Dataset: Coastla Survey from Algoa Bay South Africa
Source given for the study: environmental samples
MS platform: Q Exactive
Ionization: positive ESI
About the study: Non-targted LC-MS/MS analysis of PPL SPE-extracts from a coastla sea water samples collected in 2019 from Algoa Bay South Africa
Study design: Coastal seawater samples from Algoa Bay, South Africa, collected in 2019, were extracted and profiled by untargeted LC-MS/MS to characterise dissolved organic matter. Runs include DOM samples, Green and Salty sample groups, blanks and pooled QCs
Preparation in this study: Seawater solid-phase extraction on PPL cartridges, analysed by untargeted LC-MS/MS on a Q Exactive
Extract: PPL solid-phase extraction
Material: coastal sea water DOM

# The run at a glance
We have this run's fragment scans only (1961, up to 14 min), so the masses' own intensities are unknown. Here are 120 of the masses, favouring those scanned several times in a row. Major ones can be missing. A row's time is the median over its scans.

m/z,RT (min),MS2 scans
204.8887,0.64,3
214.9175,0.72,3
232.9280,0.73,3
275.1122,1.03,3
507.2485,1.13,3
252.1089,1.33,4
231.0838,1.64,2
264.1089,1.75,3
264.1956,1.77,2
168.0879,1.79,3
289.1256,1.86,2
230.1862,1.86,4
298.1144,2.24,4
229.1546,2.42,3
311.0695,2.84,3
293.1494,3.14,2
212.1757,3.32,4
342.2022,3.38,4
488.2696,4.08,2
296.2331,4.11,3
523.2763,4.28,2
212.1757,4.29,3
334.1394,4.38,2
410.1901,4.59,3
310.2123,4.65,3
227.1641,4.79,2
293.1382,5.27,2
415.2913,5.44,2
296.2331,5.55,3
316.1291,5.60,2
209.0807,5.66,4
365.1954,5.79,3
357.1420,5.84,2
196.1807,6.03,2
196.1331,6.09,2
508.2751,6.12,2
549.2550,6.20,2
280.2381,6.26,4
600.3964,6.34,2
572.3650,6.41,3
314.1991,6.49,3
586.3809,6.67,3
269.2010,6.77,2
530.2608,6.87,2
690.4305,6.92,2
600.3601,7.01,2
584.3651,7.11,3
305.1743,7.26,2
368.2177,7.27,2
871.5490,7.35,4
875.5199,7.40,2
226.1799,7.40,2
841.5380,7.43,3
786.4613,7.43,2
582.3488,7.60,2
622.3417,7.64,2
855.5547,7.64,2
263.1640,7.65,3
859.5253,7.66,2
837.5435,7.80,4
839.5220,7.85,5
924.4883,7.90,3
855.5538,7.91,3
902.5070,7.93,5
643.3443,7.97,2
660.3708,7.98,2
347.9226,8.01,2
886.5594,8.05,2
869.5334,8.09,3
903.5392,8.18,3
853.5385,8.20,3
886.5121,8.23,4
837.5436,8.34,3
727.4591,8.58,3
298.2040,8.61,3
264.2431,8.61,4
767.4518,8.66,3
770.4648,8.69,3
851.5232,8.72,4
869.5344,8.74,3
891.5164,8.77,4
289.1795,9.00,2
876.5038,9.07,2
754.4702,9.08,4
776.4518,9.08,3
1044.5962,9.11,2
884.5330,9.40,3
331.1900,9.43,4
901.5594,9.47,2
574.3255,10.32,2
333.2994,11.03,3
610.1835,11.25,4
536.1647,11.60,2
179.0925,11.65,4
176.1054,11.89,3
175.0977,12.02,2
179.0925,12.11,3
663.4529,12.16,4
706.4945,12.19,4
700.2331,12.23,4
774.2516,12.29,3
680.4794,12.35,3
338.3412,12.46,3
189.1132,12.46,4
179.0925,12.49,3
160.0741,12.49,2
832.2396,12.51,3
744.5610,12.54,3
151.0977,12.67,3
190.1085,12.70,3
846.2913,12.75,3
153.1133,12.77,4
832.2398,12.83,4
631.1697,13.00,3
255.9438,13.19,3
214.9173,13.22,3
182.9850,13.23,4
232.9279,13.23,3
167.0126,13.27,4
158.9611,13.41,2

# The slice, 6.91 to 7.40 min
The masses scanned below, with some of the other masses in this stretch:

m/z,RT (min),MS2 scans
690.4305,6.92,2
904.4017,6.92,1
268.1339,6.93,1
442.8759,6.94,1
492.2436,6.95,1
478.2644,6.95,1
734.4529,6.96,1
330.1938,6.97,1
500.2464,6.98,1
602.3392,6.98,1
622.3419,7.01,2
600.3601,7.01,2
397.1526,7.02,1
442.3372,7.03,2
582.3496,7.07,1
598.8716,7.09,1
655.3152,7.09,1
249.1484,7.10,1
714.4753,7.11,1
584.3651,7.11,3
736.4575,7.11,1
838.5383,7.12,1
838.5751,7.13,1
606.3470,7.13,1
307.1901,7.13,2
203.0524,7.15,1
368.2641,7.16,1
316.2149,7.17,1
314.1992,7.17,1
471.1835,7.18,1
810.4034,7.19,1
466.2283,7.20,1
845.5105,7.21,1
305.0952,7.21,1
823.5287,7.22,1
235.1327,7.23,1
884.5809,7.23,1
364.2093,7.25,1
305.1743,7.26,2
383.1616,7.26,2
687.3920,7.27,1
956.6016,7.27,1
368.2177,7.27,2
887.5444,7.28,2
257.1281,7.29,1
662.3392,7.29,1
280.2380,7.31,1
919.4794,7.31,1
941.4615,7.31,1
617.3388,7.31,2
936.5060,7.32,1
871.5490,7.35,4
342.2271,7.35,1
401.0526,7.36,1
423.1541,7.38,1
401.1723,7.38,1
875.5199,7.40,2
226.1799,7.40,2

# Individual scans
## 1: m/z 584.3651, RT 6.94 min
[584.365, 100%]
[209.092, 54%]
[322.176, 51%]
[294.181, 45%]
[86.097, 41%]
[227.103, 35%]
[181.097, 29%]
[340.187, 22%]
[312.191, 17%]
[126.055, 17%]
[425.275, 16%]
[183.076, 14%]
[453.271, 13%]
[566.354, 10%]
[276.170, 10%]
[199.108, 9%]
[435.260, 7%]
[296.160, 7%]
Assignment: Ion C28H50N5O8+, likely [M+H]+ of C28H49N5O8; structure open. (p = 0.82).
Peaks:
  86.097 = C5H12N+
  126.055 = C6H8NO2+
  181.097 = C9H13N2O2+
  183.076 = C8H11N2O3+
  199.108 = C9H15N2O3+
  209.092 = C10H13N2O3+
  227.103 = C10H15N2O4+
  276.170 = C15H22N3O2+
  294.181 = C15H24N3O3+
  312.191 = C15H26N3O4+
  322.176 = C16H24N3O4+
  340.187 = C16H26N3O5+
  425.275 = C21H37N4O5+ (C7H13NO3 lost)
  435.260 = C22H35N4O5+ (C6H15NO3 lost)
  453.271 = C22H37N4O6+ (C6H13NO2 lost)
  584.365 = precursor

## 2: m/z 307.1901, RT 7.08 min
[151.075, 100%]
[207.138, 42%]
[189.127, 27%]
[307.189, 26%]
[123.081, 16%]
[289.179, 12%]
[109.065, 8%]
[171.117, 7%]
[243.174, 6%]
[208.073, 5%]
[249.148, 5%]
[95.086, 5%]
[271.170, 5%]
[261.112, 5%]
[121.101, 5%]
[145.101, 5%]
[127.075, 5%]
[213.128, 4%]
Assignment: Ion formula C18H27O4+; adduct and structure open. (p = 1.00).
Peaks:
  95.086 = C7H11+
  109.065 = C7H9O+ (C11H18O3 lost)
  121.101 = C9H13+ (C9H14O4 lost)
  123.081 = C8H11O+ (C10H16O3 lost)
  127.075 = C7H11O2+ (C11H16O2 lost)
  145.101 = C11H13+ (C7H14O4 lost)
  151.075 = C9H11O2+ (C9H16O2 lost)
  171.117 = C13H15+ (C5H12O4 lost)
  189.127 = C13H17O+ (C5H10O3 lost)
  207.138 = C13H19O2+ (C5H8O2 lost)
  213.128 = C15H17O+
  243.174 = C17H23O+ (CH2O2 + H2O lost)
  249.148 = C15H21O3+ (C3H6O lost)
  271.170 = C18H23O2+ (2 H2O lost)
  289.179 = C18H25O3+ (H2O lost)
  307.189 = precursor

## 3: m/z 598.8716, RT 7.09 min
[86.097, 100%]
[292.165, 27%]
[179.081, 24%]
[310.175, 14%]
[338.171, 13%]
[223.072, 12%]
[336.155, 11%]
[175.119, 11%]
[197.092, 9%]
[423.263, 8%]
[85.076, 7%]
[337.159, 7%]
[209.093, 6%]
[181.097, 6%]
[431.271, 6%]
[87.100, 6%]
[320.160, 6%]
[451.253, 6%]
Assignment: Small ions: 86.097 C5H12N+, 85.076 C4H9N2+. Often a marker: 86.097 (leucine or isoleucine immonium); isomers are possible.

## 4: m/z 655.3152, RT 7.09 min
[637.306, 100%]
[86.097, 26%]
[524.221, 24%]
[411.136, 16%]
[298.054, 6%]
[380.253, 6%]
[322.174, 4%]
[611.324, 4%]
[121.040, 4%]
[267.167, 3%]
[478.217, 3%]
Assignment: Ion C35H40FN8O4+, likely [M+H]+ of C35H39FN8O4; structure open. (p = 0.75). Class: Diazinanes.
Peaks:
  86.097 = C5H12N+
  411.136 = C25H19N2O4+
  637.306 = C35H38FN8O3+ (H2O lost)

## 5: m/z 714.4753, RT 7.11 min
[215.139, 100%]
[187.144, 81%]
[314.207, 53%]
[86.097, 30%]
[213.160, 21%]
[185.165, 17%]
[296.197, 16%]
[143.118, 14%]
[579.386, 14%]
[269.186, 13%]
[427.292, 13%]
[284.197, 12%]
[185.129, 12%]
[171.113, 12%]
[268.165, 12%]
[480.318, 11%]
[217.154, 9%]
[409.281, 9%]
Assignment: Ion C34H64N7O9+, likely [M+H]+ of C34H63N7O9; structure open. (p = 0.98).
Peaks:
  86.097 = C5H12N+
  143.118 = C7H15N2O+
  171.113 = C8H15N2O2+
  185.129 = C9H17N2O2+
  185.165 = C10H21N2O+
  187.144 = C9H19N2O2+
  213.160 = C11H21N2O2+
  215.139 = C10H19N2O3+
  217.154 = C10H21N2O3+
  268.165 = C13H22N3O3+
  269.186 = C14H25N2O3+
  579.386 = C29H51N6O6+ (C5H13NO3 lost)

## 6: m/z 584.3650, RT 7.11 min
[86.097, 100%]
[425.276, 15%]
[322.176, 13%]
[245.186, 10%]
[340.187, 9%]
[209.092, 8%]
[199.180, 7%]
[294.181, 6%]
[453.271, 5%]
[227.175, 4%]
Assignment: Ion C28H50N5O8+, likely [M+H]+ of C28H49N5O8; structure open. (p = 0.86).
Peaks:
  86.097 = C5H12N+
  199.180 = C11H23N2O+
  209.092 = C10H13N2O3+
  227.175 = C12H23N2O2+
  245.186 = C12H25N2O3+
  294.181 = C15H24N3O3+
  322.176 = C16H24N3O4+
  340.187 = C16H26N3O5+
  425.276 = C21H37N4O5+ (C7H13NO3 lost)
  453.271 = C22H37N4O6+ (C6H13NO2 lost)

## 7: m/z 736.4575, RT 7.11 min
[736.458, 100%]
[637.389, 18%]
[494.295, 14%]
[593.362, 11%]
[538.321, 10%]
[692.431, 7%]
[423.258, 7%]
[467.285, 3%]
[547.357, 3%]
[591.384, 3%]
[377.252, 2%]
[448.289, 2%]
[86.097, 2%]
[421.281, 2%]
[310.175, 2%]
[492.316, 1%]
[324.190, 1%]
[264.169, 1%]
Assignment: Appears at about the same time as scan 5, and the two masses fit one molecule, C34H63N7O9, as [M+H]+ there and [M+Na]+ here. So this ion is probably C34H63N7NaO9+.
Peaks:
  86.097 = C5H12N+
  264.169 = C12H23N3NaO2+
  310.175 = C13H25N3NaO4+
  324.190 = C14H27N3NaO4+
  547.357 = C25H52N2NaO9+ (C9H11N5 lost)
  591.384 = C28H52N6NaO6+ (C6H11NO3 lost)
  637.389 = C29H54N6NaO8+ (C5H9NO lost)
  692.431 = C32H59N7NaO8+ (C2H4O lost)
  736.458 = precursor

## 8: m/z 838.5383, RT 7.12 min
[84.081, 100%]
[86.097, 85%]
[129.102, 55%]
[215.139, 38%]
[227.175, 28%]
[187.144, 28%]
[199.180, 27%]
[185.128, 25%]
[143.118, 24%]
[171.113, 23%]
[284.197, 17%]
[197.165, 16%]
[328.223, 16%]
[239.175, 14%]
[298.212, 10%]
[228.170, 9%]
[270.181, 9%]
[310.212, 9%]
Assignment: Small ions: 143.118 C7H15N2O+, 129.102 C6H13N2O+, 86.097 C5H12N+, 84.081 C5H10N+. Often a marker: 86.097 (leucine or isoleucine immonium), 84.081 (lysine or pipecolate immonium); isomers are possible.

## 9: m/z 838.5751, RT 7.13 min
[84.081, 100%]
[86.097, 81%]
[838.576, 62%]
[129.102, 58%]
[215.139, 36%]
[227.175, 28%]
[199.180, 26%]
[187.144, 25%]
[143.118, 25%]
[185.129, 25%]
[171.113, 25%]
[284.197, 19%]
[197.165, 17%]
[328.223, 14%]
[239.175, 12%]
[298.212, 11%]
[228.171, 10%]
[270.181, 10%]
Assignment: Small ions: 143.118 C7H15N2O+, 129.102 C6H13N2O+, 86.097 C5H12N+, 84.081 C5H10N+. Often a marker: 86.097 (leucine or isoleucine immonium), 84.081 (lysine or pipecolate immonium); isomers are possible.

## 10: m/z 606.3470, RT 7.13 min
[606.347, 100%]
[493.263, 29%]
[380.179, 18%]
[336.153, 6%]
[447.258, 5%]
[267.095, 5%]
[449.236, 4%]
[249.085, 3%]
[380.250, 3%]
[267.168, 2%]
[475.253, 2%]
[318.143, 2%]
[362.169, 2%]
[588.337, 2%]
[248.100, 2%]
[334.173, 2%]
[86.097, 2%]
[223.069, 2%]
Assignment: Comes out with scan 1, and the two masses fit one molecule, C28H49N5O8, as [M+H]+ there and [M+Na]+ here. The ion is then C28H49N5NaO8+.
Peaks:
  86.097 = C5H12N+
  249.085 = C10H14N2NaO4+
  380.250 = C15H34N5O6+
  447.258 = C21H36N4NaO5+ (C7H13NO3 lost)
  475.253 = C22H36N4NaO6+ (C6H13NO2 lost)
  493.263 = C22H38N4NaO7+ (C6H11NO lost)
  588.337 = C28H47N5NaO7+ (H2O lost)
  606.347 = precursor

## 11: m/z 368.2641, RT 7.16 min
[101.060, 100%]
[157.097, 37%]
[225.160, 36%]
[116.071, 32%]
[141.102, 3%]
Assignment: Small ions: 157.097 C7H13N2O2+, 116.071 C5H10NO2+, 101.060 C5H9O2+.

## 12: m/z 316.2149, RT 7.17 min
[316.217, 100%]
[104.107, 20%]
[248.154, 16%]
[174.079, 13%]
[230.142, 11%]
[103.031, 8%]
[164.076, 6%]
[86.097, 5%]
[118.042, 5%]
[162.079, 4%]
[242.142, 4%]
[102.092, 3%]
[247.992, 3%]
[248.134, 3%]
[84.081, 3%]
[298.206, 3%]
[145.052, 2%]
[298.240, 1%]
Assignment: Mass differences fit H2O to 298.206, C5H8 to 248.154. Small ions: 104.107 C5H14NO+, 102.092 C5H12NO+, 86.097 C5H12N+, 84.081 C5H10N+. Often a marker: 104.107 (choline), 86.097 (leucine or isoleucine immonium); isomers are possible.

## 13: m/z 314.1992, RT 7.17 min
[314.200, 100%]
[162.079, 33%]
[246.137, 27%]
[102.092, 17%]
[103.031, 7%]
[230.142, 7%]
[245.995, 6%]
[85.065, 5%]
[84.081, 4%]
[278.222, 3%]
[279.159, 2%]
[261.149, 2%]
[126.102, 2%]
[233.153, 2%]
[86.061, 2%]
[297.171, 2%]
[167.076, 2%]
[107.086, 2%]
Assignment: Tentative formulas, best first: C16H29ClN3O+, score 0.19. Mass differences fit C5H8 to 246.137. Small ions: 102.092 C5H12NO+, 86.061 C4H8NO+, 85.065 C5H9O+, 84.081 C5H10N+.

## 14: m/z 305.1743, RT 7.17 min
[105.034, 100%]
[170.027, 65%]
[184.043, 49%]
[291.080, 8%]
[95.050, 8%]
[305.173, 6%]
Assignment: Best ion formula, uncertain: C18H25O4+. Some main peaks are unassigned, so the spectrum may be mixed.

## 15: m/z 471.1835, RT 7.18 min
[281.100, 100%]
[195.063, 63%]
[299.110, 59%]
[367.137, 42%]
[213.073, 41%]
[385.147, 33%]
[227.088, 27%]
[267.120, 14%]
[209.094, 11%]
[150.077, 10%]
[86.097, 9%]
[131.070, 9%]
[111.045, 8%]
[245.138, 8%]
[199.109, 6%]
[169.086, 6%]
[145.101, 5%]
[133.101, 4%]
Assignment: Tentative formulas, best first: C18H27N6O9+, score 0.11. Small ions: 150.077 C6H8N5+, 131.070 C6H11O3+, 111.045 C6H7O2+, 86.097 C5H12N+.

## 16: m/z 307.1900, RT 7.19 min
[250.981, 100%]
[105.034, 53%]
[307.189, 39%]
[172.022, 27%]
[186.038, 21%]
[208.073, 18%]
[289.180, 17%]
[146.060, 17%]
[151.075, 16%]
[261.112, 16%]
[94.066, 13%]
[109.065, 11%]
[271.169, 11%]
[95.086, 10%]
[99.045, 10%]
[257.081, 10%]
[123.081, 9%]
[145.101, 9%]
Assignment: Ion formula C18H27O4+; adduct and structure open.

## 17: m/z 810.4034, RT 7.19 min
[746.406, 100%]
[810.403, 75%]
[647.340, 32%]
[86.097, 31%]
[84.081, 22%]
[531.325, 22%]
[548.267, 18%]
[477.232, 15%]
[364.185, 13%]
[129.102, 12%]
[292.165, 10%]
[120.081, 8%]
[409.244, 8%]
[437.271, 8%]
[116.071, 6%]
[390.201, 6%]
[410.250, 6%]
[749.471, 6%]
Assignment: Small ions: 129.102 C6H13N2O+, 120.081 C8H10N+, 116.071 C5H10NO2+, 86.097 C5H12N+, 84.081 C5H10N+. Often a marker: 86.097 (leucine or isoleucine immonium), 84.081 (lysine or pipecolate immonium); isomers are possible.

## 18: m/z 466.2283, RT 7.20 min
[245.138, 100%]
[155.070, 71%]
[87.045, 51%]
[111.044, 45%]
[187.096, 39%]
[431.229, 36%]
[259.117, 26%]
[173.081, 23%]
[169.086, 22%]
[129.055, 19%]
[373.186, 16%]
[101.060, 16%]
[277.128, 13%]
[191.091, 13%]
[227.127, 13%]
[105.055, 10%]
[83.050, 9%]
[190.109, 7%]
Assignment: Ion C20H36NO11+, likely [M+NH4]+ of C20H32O11; structure open. (p = 0.99).
Possible structures for C20H32O11 [M+NH4]+ (probability):
  CC(O)CC(=O)OC(C)CC(=O)OC(C)CC(=O)OC(C)CC(=O)OC(C)CC(=O)O, p=34%
  other, p=66%
Peaks:
  83.050 = C5H7O+
  87.045 = C4H7O2+
  101.060 = C5H9O2+
  105.055 = C4H9O3+
  111.044 = C6H7O2+
  129.055 = C6H9O3+
  155.070 = C8H11O3+
  169.086 = C9H13O3+
  173.081 = C8H13O4+
  187.096 = C9H15O4+
  191.091 = C8H15O5+
  227.127 = C12H19O4+
  245.138 = C12H21O5+
  259.117 = C12H19O6+
  277.128 = C12H21O7+ (C8H15NO4 lost)
  373.186 = C18H29O8+ (C2H7NO3 lost)

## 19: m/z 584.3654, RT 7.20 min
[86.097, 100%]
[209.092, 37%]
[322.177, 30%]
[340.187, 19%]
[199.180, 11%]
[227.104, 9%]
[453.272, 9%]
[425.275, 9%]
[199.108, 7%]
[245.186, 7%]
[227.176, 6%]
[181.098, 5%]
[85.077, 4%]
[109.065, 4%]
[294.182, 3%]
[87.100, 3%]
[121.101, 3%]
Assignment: Ion C28H50N5O8+, likely [M+H]+ of C28H49N5O8; structure open. (p = 0.84).
Peaks:
  85.077 = C4H9N2+
  86.097 = C5H12N+
  181.098 = C9H13N2O2+
  199.108 = C9H15N2O3+
  199.180 = C11H23N2O+
  209.092 = C10H13N2O3+
  227.176 = C12H23N2O2+
  245.186 = C12H25N2O3+
  322.177 = C16H24N3O4+
  340.187 = C16H26N3O5+
  453.272 = C22H37N4O6+ (C6H13NO2 lost)

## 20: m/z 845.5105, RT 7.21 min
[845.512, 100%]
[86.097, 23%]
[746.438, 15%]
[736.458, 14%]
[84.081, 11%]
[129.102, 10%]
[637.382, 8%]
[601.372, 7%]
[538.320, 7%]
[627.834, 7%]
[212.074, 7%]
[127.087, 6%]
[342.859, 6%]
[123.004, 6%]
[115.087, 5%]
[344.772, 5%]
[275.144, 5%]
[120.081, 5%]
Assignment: Small ions: 129.102 C6H13N2O+, 127.087 C6H11N2O+, 120.081 C8H10N+, 115.087 C5H11N2O+, 86.097 C5H12N+, 84.081 C5H10N+. Often a marker: 120.081 (phenylalanine immonium), 86.097 (leucine or isoleucine immonium), 84.081 (lysine or pipecolate immonium); isomers are possible.

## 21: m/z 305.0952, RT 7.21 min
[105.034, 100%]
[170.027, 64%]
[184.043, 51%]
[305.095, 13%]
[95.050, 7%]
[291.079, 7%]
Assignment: Ion C15H17N2O3S+, likely [M+H]+ of C15H16N2O3S; structure open. (p = 0.75). Class: Benzene and substituted derivatives.
Possible structures for C15H16N2O3S [M+H]+ (probability):
  N-[2-(4-sulfamoylphenyl)ethyl]benzamide, NS(=O)(=O)c1ccc(CCNC(=O)c2ccccc2)cc1, p=12%
  N-methyl-N-[(4-sulfamoylphenyl)methyl]benzamide, CN(Cc1ccc(S(N)(=O)=O)cc1)C(=O)c1ccccc1, p=5%
  ethyl 2-(2-benzamidoethyl)-1,3-thiazole-4-carboxylate, CCOC(=O)c1csc(CCNC(=O)c2ccccc2)n1, p=4%
  other, p=79%
Peaks:
  95.050 = C6H7O+
  105.034 = C7H5O+
  170.027 = C7H8NO2S+ (C8H9NO lost)
  184.043 = C8H10NO2S+ (C7H7NO lost)
  291.079 = C14H15N2O3S+ (CH2 lost)
  305.095 = precursor

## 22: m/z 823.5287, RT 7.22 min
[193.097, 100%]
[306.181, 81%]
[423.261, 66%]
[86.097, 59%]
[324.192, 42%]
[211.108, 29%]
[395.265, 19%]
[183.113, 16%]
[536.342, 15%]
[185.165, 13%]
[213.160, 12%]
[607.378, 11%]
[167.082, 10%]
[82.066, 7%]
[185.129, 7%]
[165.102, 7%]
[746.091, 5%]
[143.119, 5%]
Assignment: Small ions: 143.119 C7H15N2O+, 86.097 C5H12N+. Often a marker: 86.097 (leucine or isoleucine immonium); isomers are possible.

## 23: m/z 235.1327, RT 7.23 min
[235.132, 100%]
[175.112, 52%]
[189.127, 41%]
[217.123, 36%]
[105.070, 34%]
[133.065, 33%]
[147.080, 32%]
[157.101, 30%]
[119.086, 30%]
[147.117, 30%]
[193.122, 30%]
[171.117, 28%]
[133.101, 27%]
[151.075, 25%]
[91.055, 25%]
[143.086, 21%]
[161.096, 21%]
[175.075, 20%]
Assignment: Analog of Terrecyclic Acid (C=C1C(=O)CC2C3CCC(C(=O)O)C12CC3(C)C); mass difference -14.0157, -CH2. 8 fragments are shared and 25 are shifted. Likely C14H18O3, observed as [M+H]+. Suggests one CH2 fewer (demethylated form or lower homolog). The formula is firmer than the structure.
Peaks:
  91.055 = C7H7+ (C7H12O3 lost)
  105.070 = C8H9+ (C6H10O3 lost)
  119.086 = C9H11+ (C5H8O3 lost)
  133.065 = C9H9O+ (C5H10O2 lost)
  133.101 = C10H13+ (C4H6O3 lost)
  143.086 = C11H11+ (C3H8O3 lost)
  147.080 = C10H11O+ (C4H8O2 lost)
  147.117 = C11H15+ (C3H4O3 lost)
  151.075 = C9H11O2+ (C5H8O lost)
  157.101 = C12H13+ (C2H6O3 lost)
  161.096 = C11H13O+ (C3H6O2 lost)
  171.117 = C13H15+ (CH2O2 + H2O lost)
  175.075 = C11H11O2+ (C3H8O lost)
  175.112 = C12H15O+ (C2H4O2 lost)
  189.127 = C13H17O+ (CH2O2 lost)
  193.122 = C12H17O2+ (C2H2O lost)
  217.123 = C14H17O2+ (H2O lost)
  235.132 = precursor

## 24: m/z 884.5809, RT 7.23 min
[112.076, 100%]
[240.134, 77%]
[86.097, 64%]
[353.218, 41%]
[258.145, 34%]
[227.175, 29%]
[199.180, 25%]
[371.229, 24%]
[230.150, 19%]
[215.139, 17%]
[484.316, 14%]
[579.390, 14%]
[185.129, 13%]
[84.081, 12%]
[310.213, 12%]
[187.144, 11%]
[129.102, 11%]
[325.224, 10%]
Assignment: Ion C42H78N9O11+, likely [M+H]+ of C42H77N9O11; structure open. (p = 0.75).
Possible structures for C42H77N9O11 [M+H]+ (probability):
  CCC(C)C(N)C(=O)NC(C(=O)NC(CO)C(=O)NC(C)C(=O)NC(C(=O)NC(C(=O)NCC(=O)NC(C(=O)NC(CC(C)C)C(=O)O)C(C)CC)C(C)C)C(C)C)C(C)CC, p=44%
  CCC(C)C(NC(=O)CN)C(=O)NC(CC(C)C)C(=O)NC(C(=O)NC(C(=O)NC(C(=O)NC(CC(C)C)C(=O)NCC(=O)NC(C(=O)O)C(C)C)C(C)CC)C(C)C)C(C)O, p=5%
  CCC(C)C(NC(=O)C(NC(=O)C(C)NC(=O)C(CC(C)C)NC(=O)C(N)CC(C)C)C(C)O)C(=O)NC(CC(C)C)C(=O)NC(C)C(=O)NC(C)C(=O)NC(C(=O)O)C(C)C, p=5%
  CCC(C)C(N)C(=O)NC(CC(C)C)C(=O)NC(CO)C(=O)NC(C)C(=O)NC(CC(C)C)C(=O)NC(C(=O)NCC(=O)NC(C(=O)NC(C(=O)O)C(C)C)C(C)CC)C(C)C, p=4%
  other, p=42%
Peaks:
  84.081 = C5H10N+
  86.097 = C5H12N+
  112.076 = C6H10NO+
  129.102 = C6H13N2O+
  185.129 = C9H17N2O2+
  187.144 = C9H19N2O2+
  199.180 = C11H23N2O+
  215.139 = C10H19N2O3+
  227.175 = C12H23N2O2+
  230.150 = C10H20N3O3+
  240.134 = C11H18N3O3+
  258.145 = C11H20N3O4+
  310.213 = C16H28N3O3+

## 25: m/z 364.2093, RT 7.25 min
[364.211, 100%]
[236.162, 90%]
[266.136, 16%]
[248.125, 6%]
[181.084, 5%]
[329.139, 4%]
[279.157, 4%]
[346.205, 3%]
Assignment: Best ion formula, uncertain: C18H31NNaO5+. (p = 0.88).
Peaks:
  181.084 = C8H14NaO3+ (C10H17NO2 lost)
  236.162 = C12H23NNaO2+ (C6H8O3 lost)
  266.136 = C12H21NNaO4+ (C6H10O lost)
  279.157 = C14H24NaO4+ (C4H7NO lost)
  364.211 = precursor

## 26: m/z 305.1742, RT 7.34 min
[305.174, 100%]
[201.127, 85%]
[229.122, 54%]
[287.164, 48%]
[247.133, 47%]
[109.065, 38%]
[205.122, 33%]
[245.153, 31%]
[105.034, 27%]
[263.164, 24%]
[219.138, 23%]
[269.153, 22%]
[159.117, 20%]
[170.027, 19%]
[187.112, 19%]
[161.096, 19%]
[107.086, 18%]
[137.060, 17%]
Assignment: Ion formula C18H25O4+; adduct and structure open. (p = 1.00).
Peaks:
  105.034 = C7H5O+
  107.086 = C8H11+ (C10H14O4 lost)
  109.065 = C7H9O+ (C11H16O3 lost)
  137.060 = C8H9O2+ (C10H16O2 lost)
  159.117 = C12H15+ (C6H10O4 lost)
  161.096 = C11H13O+ (C7H12O3 lost)
  187.112 = C13H15O+ (C5H10O3 lost)
  201.127 = C14H17O+ (C4H8O3 lost)
  205.122 = C13H17O2+ (C5H8O2 lost)
  219.138 = C14H19O2+ (C4H6O2 lost)
  229.122 = C15H17O2+ (C3H8O2 lost)
  245.153 = C16H21O2+ (C2H4O2 lost)
  247.133 = C15H19O3+ (C3H6O lost)
  263.164 = C16H23O3+ (C2H2O lost)
  269.153 = C18H21O2+ (2 H2O lost)
  287.164 = C18H23O3+ (H2O lost)
  305.174 = precursor

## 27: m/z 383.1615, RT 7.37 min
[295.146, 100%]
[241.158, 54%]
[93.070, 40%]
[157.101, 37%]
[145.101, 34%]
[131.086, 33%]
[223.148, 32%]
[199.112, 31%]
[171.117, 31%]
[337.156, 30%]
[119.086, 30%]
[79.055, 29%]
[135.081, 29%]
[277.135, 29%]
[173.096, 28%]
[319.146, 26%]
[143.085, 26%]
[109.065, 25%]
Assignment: Best ion formula, uncertain: C21H28KO4+. (p = 0.69).
Peaks:
  79.055 = C6H7+
  93.070 = C7H9+
  109.065 = C7H9O+
  119.086 = C9H11+
  131.086 = C10H11+
  135.081 = C9H11O+
  143.085 = C11H11+
  145.101 = C11H13+
  157.101 = C12H13+
  171.117 = C13H15+
  173.096 = C12H13O+
  199.112 = C14H15O+ (C7H13KO3 lost)
  223.148 = C17H19+ (C4H9KO4 lost)
  241.158 = C17H21O+ (C4H7KO3 lost)
  277.135 = C18H22K+ (C3H6O4 lost)
  295.146 = C18H24KO+ (C3H4O3 lost)
  319.146 = C20H24KO+ (CH2O2 + H2O lost)
  337.156 = C20H26KO2+ (CH2O2 lost)

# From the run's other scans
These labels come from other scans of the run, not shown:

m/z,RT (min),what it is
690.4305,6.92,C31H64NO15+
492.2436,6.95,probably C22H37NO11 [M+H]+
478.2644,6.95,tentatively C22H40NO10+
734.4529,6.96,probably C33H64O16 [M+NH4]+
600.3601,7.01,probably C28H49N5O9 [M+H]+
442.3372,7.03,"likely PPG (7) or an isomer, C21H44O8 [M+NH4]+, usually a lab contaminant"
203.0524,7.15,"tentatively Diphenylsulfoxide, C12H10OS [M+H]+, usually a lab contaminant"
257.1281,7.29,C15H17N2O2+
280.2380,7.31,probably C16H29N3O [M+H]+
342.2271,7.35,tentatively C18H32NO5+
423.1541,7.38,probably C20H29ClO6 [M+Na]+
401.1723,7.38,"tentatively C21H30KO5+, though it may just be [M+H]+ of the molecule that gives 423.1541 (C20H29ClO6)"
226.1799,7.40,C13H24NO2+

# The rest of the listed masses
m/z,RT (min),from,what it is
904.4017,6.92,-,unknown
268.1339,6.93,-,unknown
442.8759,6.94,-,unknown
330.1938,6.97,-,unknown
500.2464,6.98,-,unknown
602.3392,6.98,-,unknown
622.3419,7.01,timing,probably [M+Na]+ of the molecule that gives 600.3601 (C28H49N5O9)
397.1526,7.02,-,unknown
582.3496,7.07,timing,probably [M+H-H2O]+ of the molecule that gives 600.3601 (C28H49N5O9)
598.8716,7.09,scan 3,unknown
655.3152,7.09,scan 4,probably C35H39FN8O4 [M+H]+
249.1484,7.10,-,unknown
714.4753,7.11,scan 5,probably C34H63N7O9 [M+H]+
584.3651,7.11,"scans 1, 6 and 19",probably C28H49N5O8 [M+H]+
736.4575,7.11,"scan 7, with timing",probably [M+Na]+ of the molecule that gives 714.4753 (C34H63N7O9)
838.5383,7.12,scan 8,unknown
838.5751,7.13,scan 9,unknown
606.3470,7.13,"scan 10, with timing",probably [M+Na]+ of the molecule that gives 584.3651 (C28H49N5O8)
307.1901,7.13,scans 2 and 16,C18H27O4+
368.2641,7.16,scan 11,unknown
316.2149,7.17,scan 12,unknown
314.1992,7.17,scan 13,unknown
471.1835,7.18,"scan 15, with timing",probably [M+Na]+ of the molecule that gives 466.2283 (C20H32O11)
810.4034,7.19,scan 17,unknown
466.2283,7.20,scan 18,probably C20H32O11 [M+NH4]+
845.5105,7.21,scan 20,unknown
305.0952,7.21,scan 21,probably C15H16N2O3S [M+H]+
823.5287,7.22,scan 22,unknown
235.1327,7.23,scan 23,probably C14H18O3 [M+H]+
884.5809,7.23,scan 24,probably C42H77N9O11 [M+H]+
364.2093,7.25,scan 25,tentatively C18H31NNaO5+
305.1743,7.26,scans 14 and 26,tentatively C18H25O4+ (the spectrum may be mixed)
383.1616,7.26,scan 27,tentatively C21H28KO4+
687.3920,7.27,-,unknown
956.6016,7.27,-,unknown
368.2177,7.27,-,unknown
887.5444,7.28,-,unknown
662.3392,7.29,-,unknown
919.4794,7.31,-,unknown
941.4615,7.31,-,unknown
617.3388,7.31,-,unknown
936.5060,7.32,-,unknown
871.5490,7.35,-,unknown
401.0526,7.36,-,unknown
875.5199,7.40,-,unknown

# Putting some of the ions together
- At 7.01 min, 3 masses probably come from one molecule, C28H49N5O9: 600.3601 [M+H]+, 622.3419 [M+Na]+ and 582.3496 [M+H-H2O]+.
- At 7.11 min, 2 masses probably come from one molecule, C34H63N7O9: 714.4753 [M+H]+ and 736.4575 [M+Na]+.
- At 7.11 min, 2 masses probably come from one molecule, C28H49N5O8: 584.3651 [M+H]+ and 606.3470 [M+Na]+.
- At 7.20 min, 2 masses probably come from one molecule, C20H32O11: 466.2283 [M+NH4]+ and 471.1835 [M+Na]+.